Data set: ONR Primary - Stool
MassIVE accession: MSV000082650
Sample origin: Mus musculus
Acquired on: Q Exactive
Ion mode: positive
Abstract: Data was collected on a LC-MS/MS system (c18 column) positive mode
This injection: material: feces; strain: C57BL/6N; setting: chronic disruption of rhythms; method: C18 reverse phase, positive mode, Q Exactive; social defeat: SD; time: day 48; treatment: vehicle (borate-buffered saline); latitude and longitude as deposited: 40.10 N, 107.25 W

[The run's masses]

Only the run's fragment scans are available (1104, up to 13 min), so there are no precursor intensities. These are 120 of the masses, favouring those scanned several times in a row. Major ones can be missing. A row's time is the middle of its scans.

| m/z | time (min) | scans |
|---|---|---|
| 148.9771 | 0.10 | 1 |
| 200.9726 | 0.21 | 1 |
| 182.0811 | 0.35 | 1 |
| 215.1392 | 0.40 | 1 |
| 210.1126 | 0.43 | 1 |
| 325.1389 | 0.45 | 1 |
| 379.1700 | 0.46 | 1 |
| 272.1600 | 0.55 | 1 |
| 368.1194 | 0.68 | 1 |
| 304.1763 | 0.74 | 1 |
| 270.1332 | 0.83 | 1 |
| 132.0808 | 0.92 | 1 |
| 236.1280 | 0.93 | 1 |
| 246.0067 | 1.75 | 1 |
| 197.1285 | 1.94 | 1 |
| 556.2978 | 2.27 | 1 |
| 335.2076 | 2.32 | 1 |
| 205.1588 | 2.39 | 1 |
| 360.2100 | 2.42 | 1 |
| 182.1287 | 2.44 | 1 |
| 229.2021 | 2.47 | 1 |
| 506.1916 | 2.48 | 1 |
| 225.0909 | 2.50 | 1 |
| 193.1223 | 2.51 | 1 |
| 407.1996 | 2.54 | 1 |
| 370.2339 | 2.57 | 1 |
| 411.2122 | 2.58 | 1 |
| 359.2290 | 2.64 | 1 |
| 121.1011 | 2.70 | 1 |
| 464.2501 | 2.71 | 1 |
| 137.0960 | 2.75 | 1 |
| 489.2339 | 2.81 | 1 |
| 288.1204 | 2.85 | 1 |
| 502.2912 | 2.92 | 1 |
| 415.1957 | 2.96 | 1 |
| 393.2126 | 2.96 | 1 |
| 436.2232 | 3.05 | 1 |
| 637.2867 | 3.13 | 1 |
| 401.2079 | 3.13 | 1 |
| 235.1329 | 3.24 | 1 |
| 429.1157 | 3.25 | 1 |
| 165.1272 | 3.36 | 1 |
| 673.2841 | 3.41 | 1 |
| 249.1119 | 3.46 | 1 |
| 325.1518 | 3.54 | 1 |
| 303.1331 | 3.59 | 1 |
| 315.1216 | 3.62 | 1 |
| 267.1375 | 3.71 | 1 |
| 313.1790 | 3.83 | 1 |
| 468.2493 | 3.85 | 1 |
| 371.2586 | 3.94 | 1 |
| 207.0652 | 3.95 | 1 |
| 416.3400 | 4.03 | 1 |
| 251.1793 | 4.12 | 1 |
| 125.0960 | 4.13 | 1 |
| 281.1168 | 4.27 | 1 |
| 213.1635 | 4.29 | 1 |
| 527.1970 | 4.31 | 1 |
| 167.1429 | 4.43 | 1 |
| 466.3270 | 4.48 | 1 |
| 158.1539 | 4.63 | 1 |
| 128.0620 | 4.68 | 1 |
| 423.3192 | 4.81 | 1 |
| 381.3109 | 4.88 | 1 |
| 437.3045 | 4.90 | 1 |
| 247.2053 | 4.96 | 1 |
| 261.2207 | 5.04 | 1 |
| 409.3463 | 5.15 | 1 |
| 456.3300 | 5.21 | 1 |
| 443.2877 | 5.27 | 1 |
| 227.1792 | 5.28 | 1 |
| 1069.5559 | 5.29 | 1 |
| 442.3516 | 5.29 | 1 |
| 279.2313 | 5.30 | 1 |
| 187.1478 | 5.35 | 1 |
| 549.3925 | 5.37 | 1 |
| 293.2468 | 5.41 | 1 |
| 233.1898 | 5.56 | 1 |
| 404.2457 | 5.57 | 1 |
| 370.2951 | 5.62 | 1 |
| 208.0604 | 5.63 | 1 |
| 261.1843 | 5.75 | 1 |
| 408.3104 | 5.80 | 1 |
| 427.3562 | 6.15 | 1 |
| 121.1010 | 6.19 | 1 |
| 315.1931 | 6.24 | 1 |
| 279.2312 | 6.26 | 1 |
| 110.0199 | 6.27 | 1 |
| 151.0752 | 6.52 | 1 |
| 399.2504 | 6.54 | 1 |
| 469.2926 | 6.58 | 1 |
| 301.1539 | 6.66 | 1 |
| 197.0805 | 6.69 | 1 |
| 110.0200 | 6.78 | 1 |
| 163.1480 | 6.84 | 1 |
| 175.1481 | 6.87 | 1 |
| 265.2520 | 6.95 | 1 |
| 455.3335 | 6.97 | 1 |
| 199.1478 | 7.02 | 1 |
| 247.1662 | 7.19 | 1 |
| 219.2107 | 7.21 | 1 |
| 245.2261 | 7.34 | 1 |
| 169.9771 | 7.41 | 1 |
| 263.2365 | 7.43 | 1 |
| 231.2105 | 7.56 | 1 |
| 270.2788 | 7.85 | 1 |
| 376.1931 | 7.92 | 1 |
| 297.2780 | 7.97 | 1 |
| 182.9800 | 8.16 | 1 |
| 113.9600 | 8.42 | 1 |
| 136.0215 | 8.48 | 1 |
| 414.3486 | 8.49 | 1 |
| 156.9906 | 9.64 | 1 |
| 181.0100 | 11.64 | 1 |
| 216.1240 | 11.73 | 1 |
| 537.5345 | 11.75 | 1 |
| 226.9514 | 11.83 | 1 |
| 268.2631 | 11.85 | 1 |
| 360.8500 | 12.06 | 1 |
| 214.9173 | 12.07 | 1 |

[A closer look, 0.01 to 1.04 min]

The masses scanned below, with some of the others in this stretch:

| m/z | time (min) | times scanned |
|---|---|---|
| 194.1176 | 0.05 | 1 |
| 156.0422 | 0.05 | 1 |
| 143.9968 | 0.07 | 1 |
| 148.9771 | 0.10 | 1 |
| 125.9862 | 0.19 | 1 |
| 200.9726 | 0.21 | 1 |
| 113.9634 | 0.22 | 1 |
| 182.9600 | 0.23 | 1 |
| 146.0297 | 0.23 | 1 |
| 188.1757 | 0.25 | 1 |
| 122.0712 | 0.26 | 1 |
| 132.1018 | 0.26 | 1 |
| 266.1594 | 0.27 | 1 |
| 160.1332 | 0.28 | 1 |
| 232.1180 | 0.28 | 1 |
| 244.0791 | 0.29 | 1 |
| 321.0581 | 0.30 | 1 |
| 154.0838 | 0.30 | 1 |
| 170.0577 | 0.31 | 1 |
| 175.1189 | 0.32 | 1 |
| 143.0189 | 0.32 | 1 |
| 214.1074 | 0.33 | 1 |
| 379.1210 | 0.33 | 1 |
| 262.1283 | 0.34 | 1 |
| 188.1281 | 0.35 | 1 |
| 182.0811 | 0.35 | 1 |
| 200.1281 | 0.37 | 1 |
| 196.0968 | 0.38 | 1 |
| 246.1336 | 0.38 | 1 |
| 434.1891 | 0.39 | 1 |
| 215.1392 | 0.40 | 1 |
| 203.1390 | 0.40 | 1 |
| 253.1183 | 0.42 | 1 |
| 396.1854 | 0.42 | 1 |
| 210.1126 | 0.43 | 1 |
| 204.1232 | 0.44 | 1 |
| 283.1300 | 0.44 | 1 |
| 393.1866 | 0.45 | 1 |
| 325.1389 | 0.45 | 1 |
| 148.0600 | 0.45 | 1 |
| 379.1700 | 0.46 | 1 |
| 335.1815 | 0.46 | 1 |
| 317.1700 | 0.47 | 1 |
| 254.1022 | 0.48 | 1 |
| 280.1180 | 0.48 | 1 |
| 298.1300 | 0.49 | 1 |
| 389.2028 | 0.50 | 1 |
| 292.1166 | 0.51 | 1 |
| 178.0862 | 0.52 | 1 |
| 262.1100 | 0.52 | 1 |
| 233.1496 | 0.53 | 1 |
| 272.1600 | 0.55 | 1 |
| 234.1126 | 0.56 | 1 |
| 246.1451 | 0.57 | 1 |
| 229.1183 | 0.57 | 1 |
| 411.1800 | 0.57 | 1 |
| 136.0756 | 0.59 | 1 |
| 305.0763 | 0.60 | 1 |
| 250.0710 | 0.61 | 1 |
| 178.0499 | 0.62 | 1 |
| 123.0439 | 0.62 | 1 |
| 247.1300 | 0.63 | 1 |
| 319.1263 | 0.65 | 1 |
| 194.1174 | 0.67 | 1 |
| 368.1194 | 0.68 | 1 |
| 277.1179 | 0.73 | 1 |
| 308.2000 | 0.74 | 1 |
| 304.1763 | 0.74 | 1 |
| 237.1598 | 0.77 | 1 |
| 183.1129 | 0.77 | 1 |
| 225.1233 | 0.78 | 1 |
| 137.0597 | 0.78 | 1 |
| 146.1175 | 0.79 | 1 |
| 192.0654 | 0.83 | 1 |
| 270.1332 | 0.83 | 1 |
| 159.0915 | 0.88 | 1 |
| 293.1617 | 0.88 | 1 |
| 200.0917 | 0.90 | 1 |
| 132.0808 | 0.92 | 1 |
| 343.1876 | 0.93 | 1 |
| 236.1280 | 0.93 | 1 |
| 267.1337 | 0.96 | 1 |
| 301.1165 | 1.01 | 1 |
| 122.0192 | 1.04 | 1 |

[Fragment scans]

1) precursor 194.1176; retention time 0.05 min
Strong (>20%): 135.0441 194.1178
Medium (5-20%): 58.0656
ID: Likely formula C11H15NO2 ([M+H]+, ion C11H16NO2+). Estimated probability 0.92.
Peaks: 58.0656: C3H8N+; 135.0441: C8H7O2+ (loss of C3H9N); 194.1178: C11H16NO2+ (precursor)
Chance of each structure for C11H15NO2 [M+H]+: 10% 1,3-Benzodioxolylbutanamine, CCC(N)Cc1ccc2c(c1)OCO2; 6% CNC(C)Cc1cccc(C(=O)O)c1 (in silico); 5% 3-[[ethyl(methyl)amino]methyl]benzoic acid, CCN(C)Cc1cccc(C(=O)O)c1; 79% none of these

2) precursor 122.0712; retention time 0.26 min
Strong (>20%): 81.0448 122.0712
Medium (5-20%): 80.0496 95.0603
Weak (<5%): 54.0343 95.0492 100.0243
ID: Ion formula C6H8N3+; adduct and structure open. Estimated probability 1.00.
Peaks: 54.0343: C3H4N+ (loss of C3H4N2); 80.0496: C5H6N+ (loss of CH2N2); 81.0448: C4H5N2+ (loss of C2H3N); 95.0603: C5H7N2+ (loss of HCN); 122.0712: C6H8N3+ (precursor)

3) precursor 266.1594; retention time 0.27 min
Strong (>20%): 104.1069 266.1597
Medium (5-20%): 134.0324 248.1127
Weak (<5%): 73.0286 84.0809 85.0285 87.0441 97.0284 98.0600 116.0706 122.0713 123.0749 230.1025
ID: [M]+ of C11H24NO6; a weak lead is C[N+](C)(C)CCOC1OC(CO)C(O)C(O)C1O or something close to it. Estimated probability 0.60. Class: Organooxygen compounds.
Peaks: 73.0286: C3H5O2+; 84.0809: C5H10N+; 85.0285: C4H5O2+; 87.0441: C4H7O2+; 97.0284: C5H5O2+; 98.0600: C5H8NO+; 104.1069: C5H14NO+; 116.0706: C5H10NO2+; 266.1597: C11H24NO6+ (precursor)

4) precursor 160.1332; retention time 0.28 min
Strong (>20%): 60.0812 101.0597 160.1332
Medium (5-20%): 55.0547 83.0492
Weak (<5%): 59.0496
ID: Ion formula C8H18NO2+; adduct and structure open. Estimated probability 1.00.
Peaks: 55.0547: C4H7+; 59.0496: C3H7O+; 60.0812: C3H10N+; 83.0492: C5H7O+; 101.0597: C5H9O2+ (loss of C3H9N); 160.1332: C8H18NO2+ (precursor)

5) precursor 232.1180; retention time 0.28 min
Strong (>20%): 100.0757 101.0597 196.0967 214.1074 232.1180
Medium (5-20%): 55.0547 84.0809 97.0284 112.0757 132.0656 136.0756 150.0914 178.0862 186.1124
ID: Ion formula C10H18NO5+; adduct and structure open. Estimated probability 0.99.
Peaks: 55.0547: C4H7+; 84.0809: C5H10N+; 97.0284: C5H5O2+; 100.0757: C5H10NO+; 101.0597: C5H9O2+; 112.0757: C6H10NO+; 132.0656: C5H10NO3+; 136.0756: C8H10NO+; 150.0914: C9H12NO+; 178.0862: C10H12NO2+ (loss of 3 H2O); 186.1124: C9H16NO3+ (loss of CH2O2); 196.0967: C10H14NO3+ (loss of 2 H2O); 214.1074: C10H16NO4+ (loss of H2O); 232.1180: C10H18NO5+ (precursor)

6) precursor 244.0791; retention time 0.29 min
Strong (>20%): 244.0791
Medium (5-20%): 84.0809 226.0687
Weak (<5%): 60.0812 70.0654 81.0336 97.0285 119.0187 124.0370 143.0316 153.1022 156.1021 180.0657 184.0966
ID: Likely formula C8H15NO6 ([M+Na]+, ion C8H15NNaO6+). Estimated probability 0.95. Class: Organooxygen compounds.
Peaks: 60.0812: C3H10N+; 70.0654: C4H8N+; 81.0336: C5H5O+; 84.0809: C5H10N+; 97.0285: C5H5O2+; 124.0370: C4H7NNaO2+; 143.0316: C4H8NaO4+; 226.0687: C8H13NNaO5+ (loss of H2O); 244.0791: C8H15NNaO6+ (precursor)

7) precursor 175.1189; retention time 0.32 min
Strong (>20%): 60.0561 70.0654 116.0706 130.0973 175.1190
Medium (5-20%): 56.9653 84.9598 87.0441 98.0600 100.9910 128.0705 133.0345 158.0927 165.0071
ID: C6H14N4O2, [M+H]+: Arginine or an isomer (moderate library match). N=C(N)NCCCC(N)C(=O)O.
Peaks: 70.0654: C4H8N+; 98.0600: C5H8NO+ (loss of CH7N3O); 116.0706: C5H10NO2+ (loss of CH5N3); 130.0973: C5H12N3O+ (loss of CH3NO); 158.0927: C6H12N3O2+ (loss of NH3); 175.1190: C6H15N4O2+ (precursor)

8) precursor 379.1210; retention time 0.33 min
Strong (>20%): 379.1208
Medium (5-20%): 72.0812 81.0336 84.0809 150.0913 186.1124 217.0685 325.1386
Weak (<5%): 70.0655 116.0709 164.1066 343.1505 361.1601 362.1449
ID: Precursor loses C6H10O5 to 217.0685. By mass alone: 150.0913 C9H12NO+, 116.0709 C5H10NO2+, 84.0809 C5H10N+, 81.0336 C5H5O+, 72.0812 C4H10N+, 70.0655 C4H8N+.

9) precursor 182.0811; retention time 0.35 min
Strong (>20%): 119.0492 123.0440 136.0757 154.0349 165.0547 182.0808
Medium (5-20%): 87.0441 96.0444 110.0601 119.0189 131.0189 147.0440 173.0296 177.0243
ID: Level 3: C9H11NO3 | [M+H]+ | Tyrosine or isomer | NC(Cc1ccc(O)cc1)C(=O)O.
Peaks: 119.0492: C8H7O+ (loss of CH5NO2); 123.0440: C7H7O2+ (loss of C2H5NO); 136.0757: C8H10NO+ (loss of CH2O2); 147.0440: C9H7O2+ (loss of H2O + NH3); 165.0547: C9H9O3+ (loss of NH3); 182.0808: C9H12NO3+ (precursor)

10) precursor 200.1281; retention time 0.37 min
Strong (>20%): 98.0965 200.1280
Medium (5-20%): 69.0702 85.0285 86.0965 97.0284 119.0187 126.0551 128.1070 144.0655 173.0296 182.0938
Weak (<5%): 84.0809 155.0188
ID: Ion formula C10H18NO3+; adduct and structure open. Estimated probability 1.00.
Peaks: 69.0702: C5H9+; 84.0809: C5H10N+; 85.0285: C4H5O2+; 86.0965: C5H12N+; 97.0284: C5H5O2+; 98.0965: C6H12N+; 126.0551: C6H8NO2+ (loss of C4H10O); 128.1070: C7H14NO+ (loss of C3H4O2); 144.0655: C6H10NO3+ (loss of C4H8); 182.0938: C10H14O3+•; 200.1280: C10H18NO3+ (precursor)

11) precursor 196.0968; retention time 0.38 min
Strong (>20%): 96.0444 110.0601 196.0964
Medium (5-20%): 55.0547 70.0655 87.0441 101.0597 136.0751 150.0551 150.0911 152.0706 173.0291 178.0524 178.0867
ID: Ion formula C10H14NO3+; adduct and structure open. Estimated probability 0.99.
Peaks: 55.0547: C4H7+; 70.0655: C4H8N+; 87.0441: C4H7O2+; 96.0444: C5H6NO+; 101.0597: C5H9O2+ (loss of C5H5NO); 110.0601: C6H8NO+ (loss of C4H6O2); 136.0751: C8H10NO+ (loss of C2H4O2); 150.0551: C8H8NO2+ (loss of C2H6O); 150.0911: C9H12NO+ (loss of CH2O2); 152.0706: C8H10NO2+ (loss of C2H4O); 178.0867: C10H12NO2+ (loss of H2O); 196.0964: C10H14NO3+ (precursor)

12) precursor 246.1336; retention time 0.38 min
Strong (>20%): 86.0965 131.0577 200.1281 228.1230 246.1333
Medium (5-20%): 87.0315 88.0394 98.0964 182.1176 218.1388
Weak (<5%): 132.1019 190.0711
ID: Ion formula C11H20NO5+; adduct and structure open. Estimated probability 1.00.
Peaks: 86.0965: C5H12N+; 88.0394: C3H6NO2+; 98.0964: C6H12N+; 132.1019: C6H14NO2+; 182.1176: C10H16NO2+ (loss of CH2O2 + H2O); 190.0711: C7H12NO5+ (loss of C4H8); 200.1281: C10H18NO3+ (loss of CH2O2); 218.1388: C10H20NO4+ (loss of CO); 228.1230: C11H18NO4+ (loss of H2O); 246.1333: C11H20NO5+ (precursor)

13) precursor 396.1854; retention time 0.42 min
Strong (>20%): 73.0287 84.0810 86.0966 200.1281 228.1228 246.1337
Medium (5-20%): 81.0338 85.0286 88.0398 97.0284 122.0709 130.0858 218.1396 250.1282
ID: Likely formula C16H29NO10 ([M+H]+, ion C16H30NO10+). Estimated probability 0.71.
Peaks: 73.0287: C3H5O2+; 81.0338: C5H5O+; 84.0810: C5H10N+; 85.0286: C4H5O2+; 86.0966: C5H12N+; 88.0398: C3H6NO2+; 97.0284: C5H5O2+; 130.0858: C6H12NO2+; 200.1281: C10H18NO3+; 218.1396: C10H20NO4+; 228.1228: C11H18NO4+; 246.1337: C11H20NO5+; 250.1282: C10H20NO6+

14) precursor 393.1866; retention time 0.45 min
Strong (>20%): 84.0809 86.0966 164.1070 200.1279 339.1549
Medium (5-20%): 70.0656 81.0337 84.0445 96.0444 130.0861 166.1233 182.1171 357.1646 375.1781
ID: Likely formula C16H28N2O9 ([M+H]+, ion C16H29N2O9+). Estimated probability 0.74.
Peaks: 70.0656: C4H8N+; 81.0337: C5H5O+; 84.0445: C4H6NO+; 84.0809: C5H10N+; 86.0966: C5H12N+; 96.0444: C5H6NO+; 130.0861: C6H12NO2+; 164.1070: C10H14NO+; 166.1233: C10H16NO+; 182.1171: C10H16NO2+; 200.1279: C10H18NO3+; 339.1549: C16H23N2O6+ (loss of 3 H2O); 357.1646: C16H25N2O7+ (loss of 2 H2O)

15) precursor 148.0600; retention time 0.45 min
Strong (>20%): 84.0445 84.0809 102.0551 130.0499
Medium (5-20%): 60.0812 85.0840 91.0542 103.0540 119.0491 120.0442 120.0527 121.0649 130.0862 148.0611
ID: glutamic acid, NC(CCC(=O)O)C(=O)O; C5H9NO4, [M+H]+. No standard was run. Estimated probability 0.95. Class: Carboxylic acids and derivatives.
Peaks: 60.0812: C3H10N+ (loss of C2O4); 84.0445: C4H6NO+ (loss of CH2O2 + H2O); 102.0551: C4H8NO2+ (loss of CH2O2); 130.0499: C5H8NO3+ (loss of H2O); 148.0611: C5H10NO4+ (precursor)
Chance of each structure for C5H9NO4 [M+H]+: 95% glutamic acid, NC(CCC(=O)O)C(=O)O; 5% none of these

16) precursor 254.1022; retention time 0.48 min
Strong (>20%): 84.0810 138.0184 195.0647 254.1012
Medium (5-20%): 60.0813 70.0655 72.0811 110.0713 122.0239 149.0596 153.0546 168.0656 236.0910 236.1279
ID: Ion formula C12H16NO5+; adduct and structure open. Estimated probability 0.99.
Peaks: 60.0813: C3H10N+; 70.0655: C4H8N+; 72.0811: C4H10N+; 84.0810: C5H10N+; 122.0239: C6H4NO2+; 138.0184: C6H4NO3+; 149.0596: C9H9O2+; 153.0546: C8H9O3+; 168.0656: C8H10NO3+ (loss of C4H6O2); 195.0647: C10H11O4+ (loss of C2H5NO); 236.0910: C12H14NO4+ (loss of H2O); 254.1012: C12H16NO5+ (precursor)

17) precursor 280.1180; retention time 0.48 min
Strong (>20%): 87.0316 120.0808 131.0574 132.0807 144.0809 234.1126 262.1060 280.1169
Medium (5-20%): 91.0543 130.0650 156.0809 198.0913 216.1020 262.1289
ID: Ion formula C14H18NO5+; adduct and structure open. Estimated probability 0.99.
Peaks: 91.0543: C7H7+; 120.0808: C8H10N+; 130.0650: C9H8N+; 132.0807: C9H10N+; 144.0809: C10H10N+; 156.0809: C11H10N+; 198.0913: C13H12NO+; 216.1020: C13H14NO2+ (loss of CH2O2 + H2O); 234.1126: C13H16NO3+ (loss of CH2O2); 280.1169: C14H18NO5+ (precursor)
Chance of each structure for C14H19NO6 [M+H-H2O]+: 27% O=C(O)C(Cc1ccccc1)NCC(=O)C(O)C(O)CO; 11% O=C(O)C(Cc1ccccc1)NCC1(O)OCC(O)C1O; 62% none of these

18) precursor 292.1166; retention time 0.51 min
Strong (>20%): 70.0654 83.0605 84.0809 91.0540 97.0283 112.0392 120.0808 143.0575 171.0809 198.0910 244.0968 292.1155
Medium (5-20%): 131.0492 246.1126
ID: Precursor loses CH2O2 to 246.1126. Formula candidates: C15H18NO5+, score 0.57. Top candidate: [M+H]+ of C15H17NO5. If C15H18NO5+: peaks explained: 246.1126 C14H16NO3+, 244.0968 C14H14NO3+, 198.0910 C13H12NO+, 171.0809 C12H11O+, 131.0492 C9H7O+, 120.0808 C8H10N+, 112.0392 C5H6NO2+, 97.0283 C5H5O2+, 91.0540 C7H7+, 84.0809 C5H10N+, 70.0654 C4H8N+.

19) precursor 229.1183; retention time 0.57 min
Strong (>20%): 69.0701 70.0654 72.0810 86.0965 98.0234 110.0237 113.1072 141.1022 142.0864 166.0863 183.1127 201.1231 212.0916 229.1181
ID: Likely formula C10H16N2O4 ([M+H]+, ion C10H17N2O4+). Estimated probability 0.72. Class: Carboxylic acids and derivatives.
Peaks: 69.0701: C5H9+; 70.0654: C4H8N+; 72.0810: C4H10N+; 86.0965: C5H12N+; 98.0234: C4H4NO2+; 110.0237: C5H4NO2+; 113.1072: C6H13N2+; 141.1022: C7H13N2O+ (loss of C3H4O3); 142.0864: C7H12NO2+ (loss of C3H5NO2); 166.0863: C9H12NO2+ (loss of CH5NO2); 183.1127: C9H15N2O2+ (loss of CH2O2); 201.1231: C9H17N2O3+ (loss of CO); 212.0916: C10H14NO4+ (loss of NH3); 229.1181: C10H17N2O4+ (precursor)

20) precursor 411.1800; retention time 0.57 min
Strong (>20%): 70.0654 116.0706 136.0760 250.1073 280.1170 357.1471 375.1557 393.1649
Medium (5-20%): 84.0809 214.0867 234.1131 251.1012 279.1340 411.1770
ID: By mass alone: 136.0760 C8H10NO+, 116.0706 C5H10NO2+, 84.0809 C5H10N+, 70.0654 C4H8N+.

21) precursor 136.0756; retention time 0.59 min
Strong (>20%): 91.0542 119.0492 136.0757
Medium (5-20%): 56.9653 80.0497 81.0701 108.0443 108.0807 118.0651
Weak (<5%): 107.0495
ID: Ion formula C8H10NO+; adduct and structure open. Estimated probability 1.00. Class: Phenols.
Peaks: 80.0497: C5H6N+ (loss of C3H4O); 81.0701: C6H9+ (loss of C2HNO); 91.0542: C7H7+ (loss of CH3NO); 107.0495: C7H7O+ (loss of CH3N); 108.0443: C6H6NO+ (loss of C2H4); 108.0807: C7H10N+ (loss of CO); 118.0651: C8H8N+ (loss of H2O); 119.0492: C8H7O+ (loss of NH3); 136.0757: C8H10NO+ (precursor)

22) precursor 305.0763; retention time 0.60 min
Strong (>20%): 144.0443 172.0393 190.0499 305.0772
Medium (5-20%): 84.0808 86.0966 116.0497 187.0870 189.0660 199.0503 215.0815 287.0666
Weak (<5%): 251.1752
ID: [M+H]+ of C14H12N2O6; a weak lead is 2-(2-oxo-1,2-dihydroquinoline-4-carboxamido)succinic acid, O=C(O)CC(NC(=O)c1cc(O)nc2ccccc12)C(=O)O or something close to it. Estimated probability 0.50. Class: Carboxylic acids and derivatives.
Peaks: 116.0497: C8H6N+; 144.0443: C9H6NO+; 172.0393: C10H6NO2+; 187.0870: C11H11N2O+; 189.0660: C10H9N2O2+; 190.0499: C10H8NO3+; 199.0503: C11H7N2O2+; 215.0815: C12H11N2O2+ (loss of C2H2O4); 287.0666: C14H11N2O5+ (loss of H2O); 305.0772: C14H13N2O6+ (precursor)
Chance of each structure for C14H12N2O6 [M+H]+: 25% 2-(2-oxo-1,2-dihydroquinoline-4-carboxamido)succinic acid, O=C(O)CC(NC(=O)c1cc(O)nc2ccccc12)C(=O)O; 75% none of these

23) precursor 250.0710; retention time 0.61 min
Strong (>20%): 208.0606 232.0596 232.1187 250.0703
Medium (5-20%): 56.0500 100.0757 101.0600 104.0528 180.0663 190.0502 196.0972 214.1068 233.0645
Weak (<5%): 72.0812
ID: Ion formula C12H12NO5+; adduct and structure open. Estimated probability 1.00.
Peaks: 56.0500: C3H6N+; 180.0663: C9H10NO3+ (loss of C3H2O2); 190.0502: C10H8NO3+ (loss of C2H4O2); 208.0606: C10H10NO4+ (loss of C2H2O); 232.0596: C12H10NO4+ (loss of H2O); 250.0703: C12H12NO5+ (precursor)

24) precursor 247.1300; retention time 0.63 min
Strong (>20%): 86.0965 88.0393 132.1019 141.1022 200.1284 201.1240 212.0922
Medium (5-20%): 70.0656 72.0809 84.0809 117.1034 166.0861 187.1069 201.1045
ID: [M+H]+ of C10H18N2O5; a weak lead is aspartylleucine, CC(C)CC(NC(=O)C(N)CC(=O)O)C(=O)O or something close to it. Estimated probability 0.62. Class: Carboxylic acids and derivatives.
Peaks: 70.0656: C4H8N+; 72.0809: C4H10N+; 84.0809: C5H10N+; 86.0965: C5H12N+; 88.0393: C3H6NO2+; 132.1019: C6H14NO2+; 141.1022: C7H13N2O+; 166.0861: C9H12NO2+; 187.1069: C8H15N2O3+ (loss of C2H4O2); 201.1240: C9H17N2O3+ (loss of CH2O2); 212.0922: C10H14NO4+ (loss of H2O + NH3)

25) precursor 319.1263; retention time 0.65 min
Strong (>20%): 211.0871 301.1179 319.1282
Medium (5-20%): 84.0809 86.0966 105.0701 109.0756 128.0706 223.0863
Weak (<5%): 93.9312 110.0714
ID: Likely formula C16H18N2O5 ([M+H]+, ion C16H19N2O5+). Estimated probability 0.78.
Peaks: 84.0809: C5H10N+; 86.0966: C5H12N+; 105.0701: C8H9+; 109.0756: C6H9N2+; 128.0706: C6H10NO2+; 211.0871: C13H11N2O+; 223.0863: C14H11N2O+; 301.1179: C16H17N2O4+ (loss of H2O); 319.1282: C16H19N2O5+ (precursor)
Chance of each structure for C16H18N2O5 [M+H]+: 11% 1-(9H-pyrido[3,4-b]indol-1-yl)pentane-1,2,3,4,5-pentol, OCC(O)C(O)C(O)C(O)c1nccc2c1[nH]c1ccccc12 (in silico); 6% OCc1cc2c([nH]c3ccccc32)c(C(O)C(O)C(O)CO)n1; 4% 1-(1H-perimidin-2-yl)pentane-1,2,3,4,5-pentol, OCC(O)C(O)C(O)C(O)C1=Nc2cccc3cccc(c23)N1; 79% none of these

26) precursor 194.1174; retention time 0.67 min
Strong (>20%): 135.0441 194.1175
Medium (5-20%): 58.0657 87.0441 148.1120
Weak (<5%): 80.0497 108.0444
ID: Likely formula C11H15NO2 ([M+H]+, ion C11H16NO2+). Estimated probability 0.90.
Peaks: 58.0657: C3H8N+; 80.0497: C5H6N+; 87.0441: C4H7O2+; 108.0444: C6H6NO+ (loss of C5H10O); 135.0441: C8H7O2+ (loss of C3H9N); 148.1120: C10H14N+ (loss of CH2O2); 194.1175: C11H16NO2+ (precursor)
Chance of each structure for C11H15NO2 [M+H]+: 12% 2-phenyl-2-(propylamino)acetic acid, CCCNC(C(=O)O)c1ccccc1; 88% none of these

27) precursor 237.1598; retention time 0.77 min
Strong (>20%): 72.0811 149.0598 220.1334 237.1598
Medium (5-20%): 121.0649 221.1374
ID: Likely formula C13H20N2O2 ([M+H]+, ion C13H21N2O2+). Estimated probability 0.98. Class: Benzene and substituted derivatives.
Peaks: 72.0811: C4H10N+; 121.0649: C8H9O+; 149.0598: C9H9O2+ (loss of C4H12N2); 220.1334: C13H18NO2+ (loss of NH3); 237.1598: C13H21N2O2+ (precursor)
Chance of each structure for C13H20N2O2 [M+H]+: 10% N-(4-aminobutyl)-3-(2-hydroxyphenyl)propanamide, NCCCCNC(=O)CCc1ccccc1O; 8% N-(4-aminobutyl)-3-(4-hydroxyphenyl)propanimidic acid, NCCCCNC(=O)CCc1ccc(O)cc1; 3% NCCCCNC(=O)CCc1cccc(O)c1 (in silico); 79% none of these

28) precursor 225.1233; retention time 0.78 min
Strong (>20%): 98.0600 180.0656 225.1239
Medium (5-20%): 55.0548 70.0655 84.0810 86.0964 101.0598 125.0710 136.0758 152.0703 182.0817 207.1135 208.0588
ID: Best ion formula, uncertain: C11H17N2O3+. Estimated probability 0.85.
Peaks: 55.0548: C4H7+; 70.0655: C4H8N+; 84.0810: C5H10N+; 86.0964: C5H12N+; 98.0600: C5H8NO+; 101.0598: C5H9O2+; 125.0710: C6H9N2O+; 136.0758: C8H10NO+ (loss of C3H7NO2); 152.0703: C8H10NO2+ (loss of C3H7NO); 180.0656: C9H10NO3+ (loss of C2H7N); 182.0817: C9H12NO3+ (loss of C2H5N); 207.1135: C11H15N2O2+ (loss of H2O); 225.1239: C11H17N2O3+ (precursor)

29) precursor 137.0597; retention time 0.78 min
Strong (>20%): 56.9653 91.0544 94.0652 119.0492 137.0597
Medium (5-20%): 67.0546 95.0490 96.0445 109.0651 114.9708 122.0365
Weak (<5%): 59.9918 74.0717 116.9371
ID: Ion formula C8H9O2+; adduct and structure open. Estimated probability 0.99.
Peaks: 67.0546: C5H7+ (loss of C3H2O2); 91.0544: C7H7+ (loss of CH2O2); 95.0490: C6H7O+ (loss of C2H2O); 109.0651: C7H9O+ (loss of CO); 119.0492: C8H7O+ (loss of H2O); 122.0365: C7H6O2+•; 137.0597: C8H9O2+ (precursor)

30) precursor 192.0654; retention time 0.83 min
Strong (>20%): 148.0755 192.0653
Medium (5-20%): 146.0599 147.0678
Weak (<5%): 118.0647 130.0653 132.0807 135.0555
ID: Likely formula C10H9NO3 ([M+H]+, ion C10H10NO3+). Estimated probability 0.96.
Peaks: 118.0647: C8H8N+ (loss of C2H2O3); 130.0653: C9H8N+ (loss of CH2O3); 146.0599: C9H8NO+ (loss of CH2O2); 147.0678: C9H9NO+•; 148.0755: C9H10NO+ (loss of CO2); 192.0653: C10H10NO3+ (precursor)

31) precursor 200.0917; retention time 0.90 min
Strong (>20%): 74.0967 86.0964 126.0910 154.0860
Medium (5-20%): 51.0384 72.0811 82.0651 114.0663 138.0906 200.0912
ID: Ion formula C9H14NO4+; adduct and structure open. Estimated probability 1.00.
Peaks: 72.0811: C4H10N+; 82.0651: C5H8N+; 86.0964: C5H12N+; 126.0910: C7H12NO+ (loss of C2H2O3); 138.0906: C8H12NO+ (loss of CH2O3); 154.0860: C8H12NO2+ (loss of CH2O2); 200.0912: C9H14NO4+ (precursor)
Chance of each structure for C9H13NO4 [M+H]+: 24% 1-(2-oxopropanoyl)piperidine-2-carboxylic acid, CC(=O)C(=O)N1CCCCC1C(=O)O; 6% 1-(2-oxobutanoyl)pyrrolidine-2-carboxylic acid, CCC(=O)C(=O)N1CCCC1C(=O)O; 70% none of these

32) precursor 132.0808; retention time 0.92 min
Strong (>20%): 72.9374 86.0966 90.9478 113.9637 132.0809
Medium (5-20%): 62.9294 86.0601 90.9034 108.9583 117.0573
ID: Best ion formula, uncertain: C9H10N+. Much of the strong signal is not assigned to this ion.

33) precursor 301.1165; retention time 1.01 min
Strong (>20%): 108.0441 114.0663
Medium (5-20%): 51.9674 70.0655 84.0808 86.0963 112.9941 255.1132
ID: By mass alone: 114.0663 C4H8N3O+, 86.0963 C5H12N+, 84.0808 C5H10N+, 70.0655 C4H8N+.

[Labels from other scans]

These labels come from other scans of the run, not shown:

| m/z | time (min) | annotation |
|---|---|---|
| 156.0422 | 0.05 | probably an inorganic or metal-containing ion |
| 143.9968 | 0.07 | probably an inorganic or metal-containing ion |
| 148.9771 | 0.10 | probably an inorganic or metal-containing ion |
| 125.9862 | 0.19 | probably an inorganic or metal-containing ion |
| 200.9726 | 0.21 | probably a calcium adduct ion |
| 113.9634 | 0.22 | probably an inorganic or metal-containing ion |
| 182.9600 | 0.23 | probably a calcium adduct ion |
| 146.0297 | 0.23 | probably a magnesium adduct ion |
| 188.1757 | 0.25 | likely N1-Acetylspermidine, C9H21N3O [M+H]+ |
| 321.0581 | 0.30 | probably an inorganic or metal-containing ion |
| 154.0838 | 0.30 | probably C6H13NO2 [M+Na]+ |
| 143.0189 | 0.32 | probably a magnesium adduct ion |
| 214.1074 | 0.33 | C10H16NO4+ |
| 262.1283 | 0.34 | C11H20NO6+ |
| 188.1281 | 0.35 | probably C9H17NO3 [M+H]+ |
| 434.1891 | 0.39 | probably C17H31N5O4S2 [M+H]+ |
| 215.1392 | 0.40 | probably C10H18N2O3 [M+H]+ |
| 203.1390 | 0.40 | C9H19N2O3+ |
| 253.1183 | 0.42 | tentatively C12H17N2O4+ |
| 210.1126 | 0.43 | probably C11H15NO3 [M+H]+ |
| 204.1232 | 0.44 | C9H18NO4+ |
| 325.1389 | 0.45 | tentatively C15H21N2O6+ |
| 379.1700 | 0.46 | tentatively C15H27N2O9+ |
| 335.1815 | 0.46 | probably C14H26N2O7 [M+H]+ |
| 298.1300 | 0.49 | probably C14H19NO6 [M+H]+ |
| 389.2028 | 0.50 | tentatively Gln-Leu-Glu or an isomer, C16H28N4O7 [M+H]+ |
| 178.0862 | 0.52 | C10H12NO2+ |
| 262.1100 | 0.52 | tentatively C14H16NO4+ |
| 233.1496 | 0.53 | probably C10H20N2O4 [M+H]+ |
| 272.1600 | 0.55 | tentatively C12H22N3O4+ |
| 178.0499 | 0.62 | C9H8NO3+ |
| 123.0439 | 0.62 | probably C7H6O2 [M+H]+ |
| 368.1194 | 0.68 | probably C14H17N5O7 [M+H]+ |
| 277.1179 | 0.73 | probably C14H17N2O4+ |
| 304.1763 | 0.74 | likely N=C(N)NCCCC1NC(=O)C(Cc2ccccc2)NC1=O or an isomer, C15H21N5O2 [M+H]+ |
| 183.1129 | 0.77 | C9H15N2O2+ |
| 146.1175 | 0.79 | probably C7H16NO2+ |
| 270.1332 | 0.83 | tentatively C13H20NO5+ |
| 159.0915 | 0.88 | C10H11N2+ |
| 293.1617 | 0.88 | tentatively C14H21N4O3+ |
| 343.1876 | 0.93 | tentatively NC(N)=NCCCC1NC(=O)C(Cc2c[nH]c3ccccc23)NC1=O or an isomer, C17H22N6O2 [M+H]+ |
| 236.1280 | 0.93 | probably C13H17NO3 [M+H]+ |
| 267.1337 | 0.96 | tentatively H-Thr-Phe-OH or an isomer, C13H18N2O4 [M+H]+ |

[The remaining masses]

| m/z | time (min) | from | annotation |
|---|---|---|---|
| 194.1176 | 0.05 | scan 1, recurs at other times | probably C11H15NO2 [M+H]+ (perhaps background, or a peak's tail) |
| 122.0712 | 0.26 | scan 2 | C6H8N3+ |
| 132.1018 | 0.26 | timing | probably [M+H]+ of the molecule that gives 154.0838 (C6H13NO2) |
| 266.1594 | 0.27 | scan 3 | tentatively C[N+](C)(C)CCOC1OC(CO)C(O)C(O)C1O or an isomer, C11H24NO6 [M]+ |
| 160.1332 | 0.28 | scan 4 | C8H18NO2+ |
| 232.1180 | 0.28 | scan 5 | C10H18NO5+ |
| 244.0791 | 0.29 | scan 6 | probably C8H15NO6 [M+Na]+ |
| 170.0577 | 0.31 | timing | probably [M+K]+ of the molecule that gives 154.0838 (C6H13NO2) |
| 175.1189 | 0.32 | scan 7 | tentatively Arginine or an isomer, C6H14N4O2 [M+H]+ |
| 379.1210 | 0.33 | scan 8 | unassigned |
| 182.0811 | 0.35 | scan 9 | tentatively Tyrosine or an isomer, C9H11NO3 [M+H]+ |
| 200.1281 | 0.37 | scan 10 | C10H18NO3+ |
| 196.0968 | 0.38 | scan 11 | C10H14NO3+ |
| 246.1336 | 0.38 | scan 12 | C11H20NO5+ |
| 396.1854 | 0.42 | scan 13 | probably C16H29NO10 [M+H]+ |
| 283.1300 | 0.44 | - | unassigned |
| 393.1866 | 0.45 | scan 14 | probably C16H28N2O9 [M+H]+ |
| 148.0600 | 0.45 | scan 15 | glutamic acid, C5H9NO4 [M+H]+ |
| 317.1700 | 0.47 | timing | probably [M+H-H2O]+ of the molecule that gives 335.1815 (C14H26N2O7) |
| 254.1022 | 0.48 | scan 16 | C12H16NO5+ |
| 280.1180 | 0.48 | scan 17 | C14H18NO5+ |
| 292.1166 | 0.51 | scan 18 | unassigned |
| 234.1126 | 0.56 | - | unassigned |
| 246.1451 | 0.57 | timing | probably [M+NH4]+ of the molecule that gives 229.1183 (C10H16N2O4) |
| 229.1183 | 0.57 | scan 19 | probably C10H16N2O4 [M+H]+ |
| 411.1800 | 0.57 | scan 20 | unassigned |
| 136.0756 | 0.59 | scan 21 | C8H10NO+ |
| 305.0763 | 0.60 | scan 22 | tentatively 2-(2-oxo-1,2-dihydroquinoline-4-carboxamido)succinic acid or an isomer, C14H12N2O6 [M+H]+ |
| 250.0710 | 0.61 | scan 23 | C12H12NO5+ |
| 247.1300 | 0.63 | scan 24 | tentatively aspartylleucine or an isomer, C10H18N2O5 [M+H]+ |
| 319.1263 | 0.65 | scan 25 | probably C16H18N2O5 [M+H]+ |
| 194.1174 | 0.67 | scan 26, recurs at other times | probably C11H15NO2 [M+H]+ (perhaps background, or a peak's tail) |
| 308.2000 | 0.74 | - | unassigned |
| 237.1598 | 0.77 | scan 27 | probably C13H20N2O2 [M+H]+ |
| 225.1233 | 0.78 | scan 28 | tentatively C11H17N2O3+ |
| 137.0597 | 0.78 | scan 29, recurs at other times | C8H9O2+ (perhaps background, or a peak's tail) |
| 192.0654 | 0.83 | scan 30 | probably C10H9NO3 [M+H]+ |
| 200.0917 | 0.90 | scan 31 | C9H14NO4+ |
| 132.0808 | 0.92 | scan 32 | tentatively C9H10N+ (the spectrum may be mixed) |
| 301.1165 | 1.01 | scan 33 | unassigned |
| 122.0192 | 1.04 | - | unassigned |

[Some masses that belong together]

- At 0.30 min, 3 masses probably come from one molecule, C6H13NO2: 154.0838 [M+Na]+, 132.1018 [M+H]+ and 170.0577 [M+K]+.
- At 0.46 min, 2 masses probably come from one molecule, C14H26N2O7: 335.1815 [M+H]+ and 317.1700 [M+H-H2O]+.
- At 0.57 min, 2 masses probably come from one molecule, C10H16N2O4: 229.1183 [M+H]+ and 246.1451 [M+NH4]+.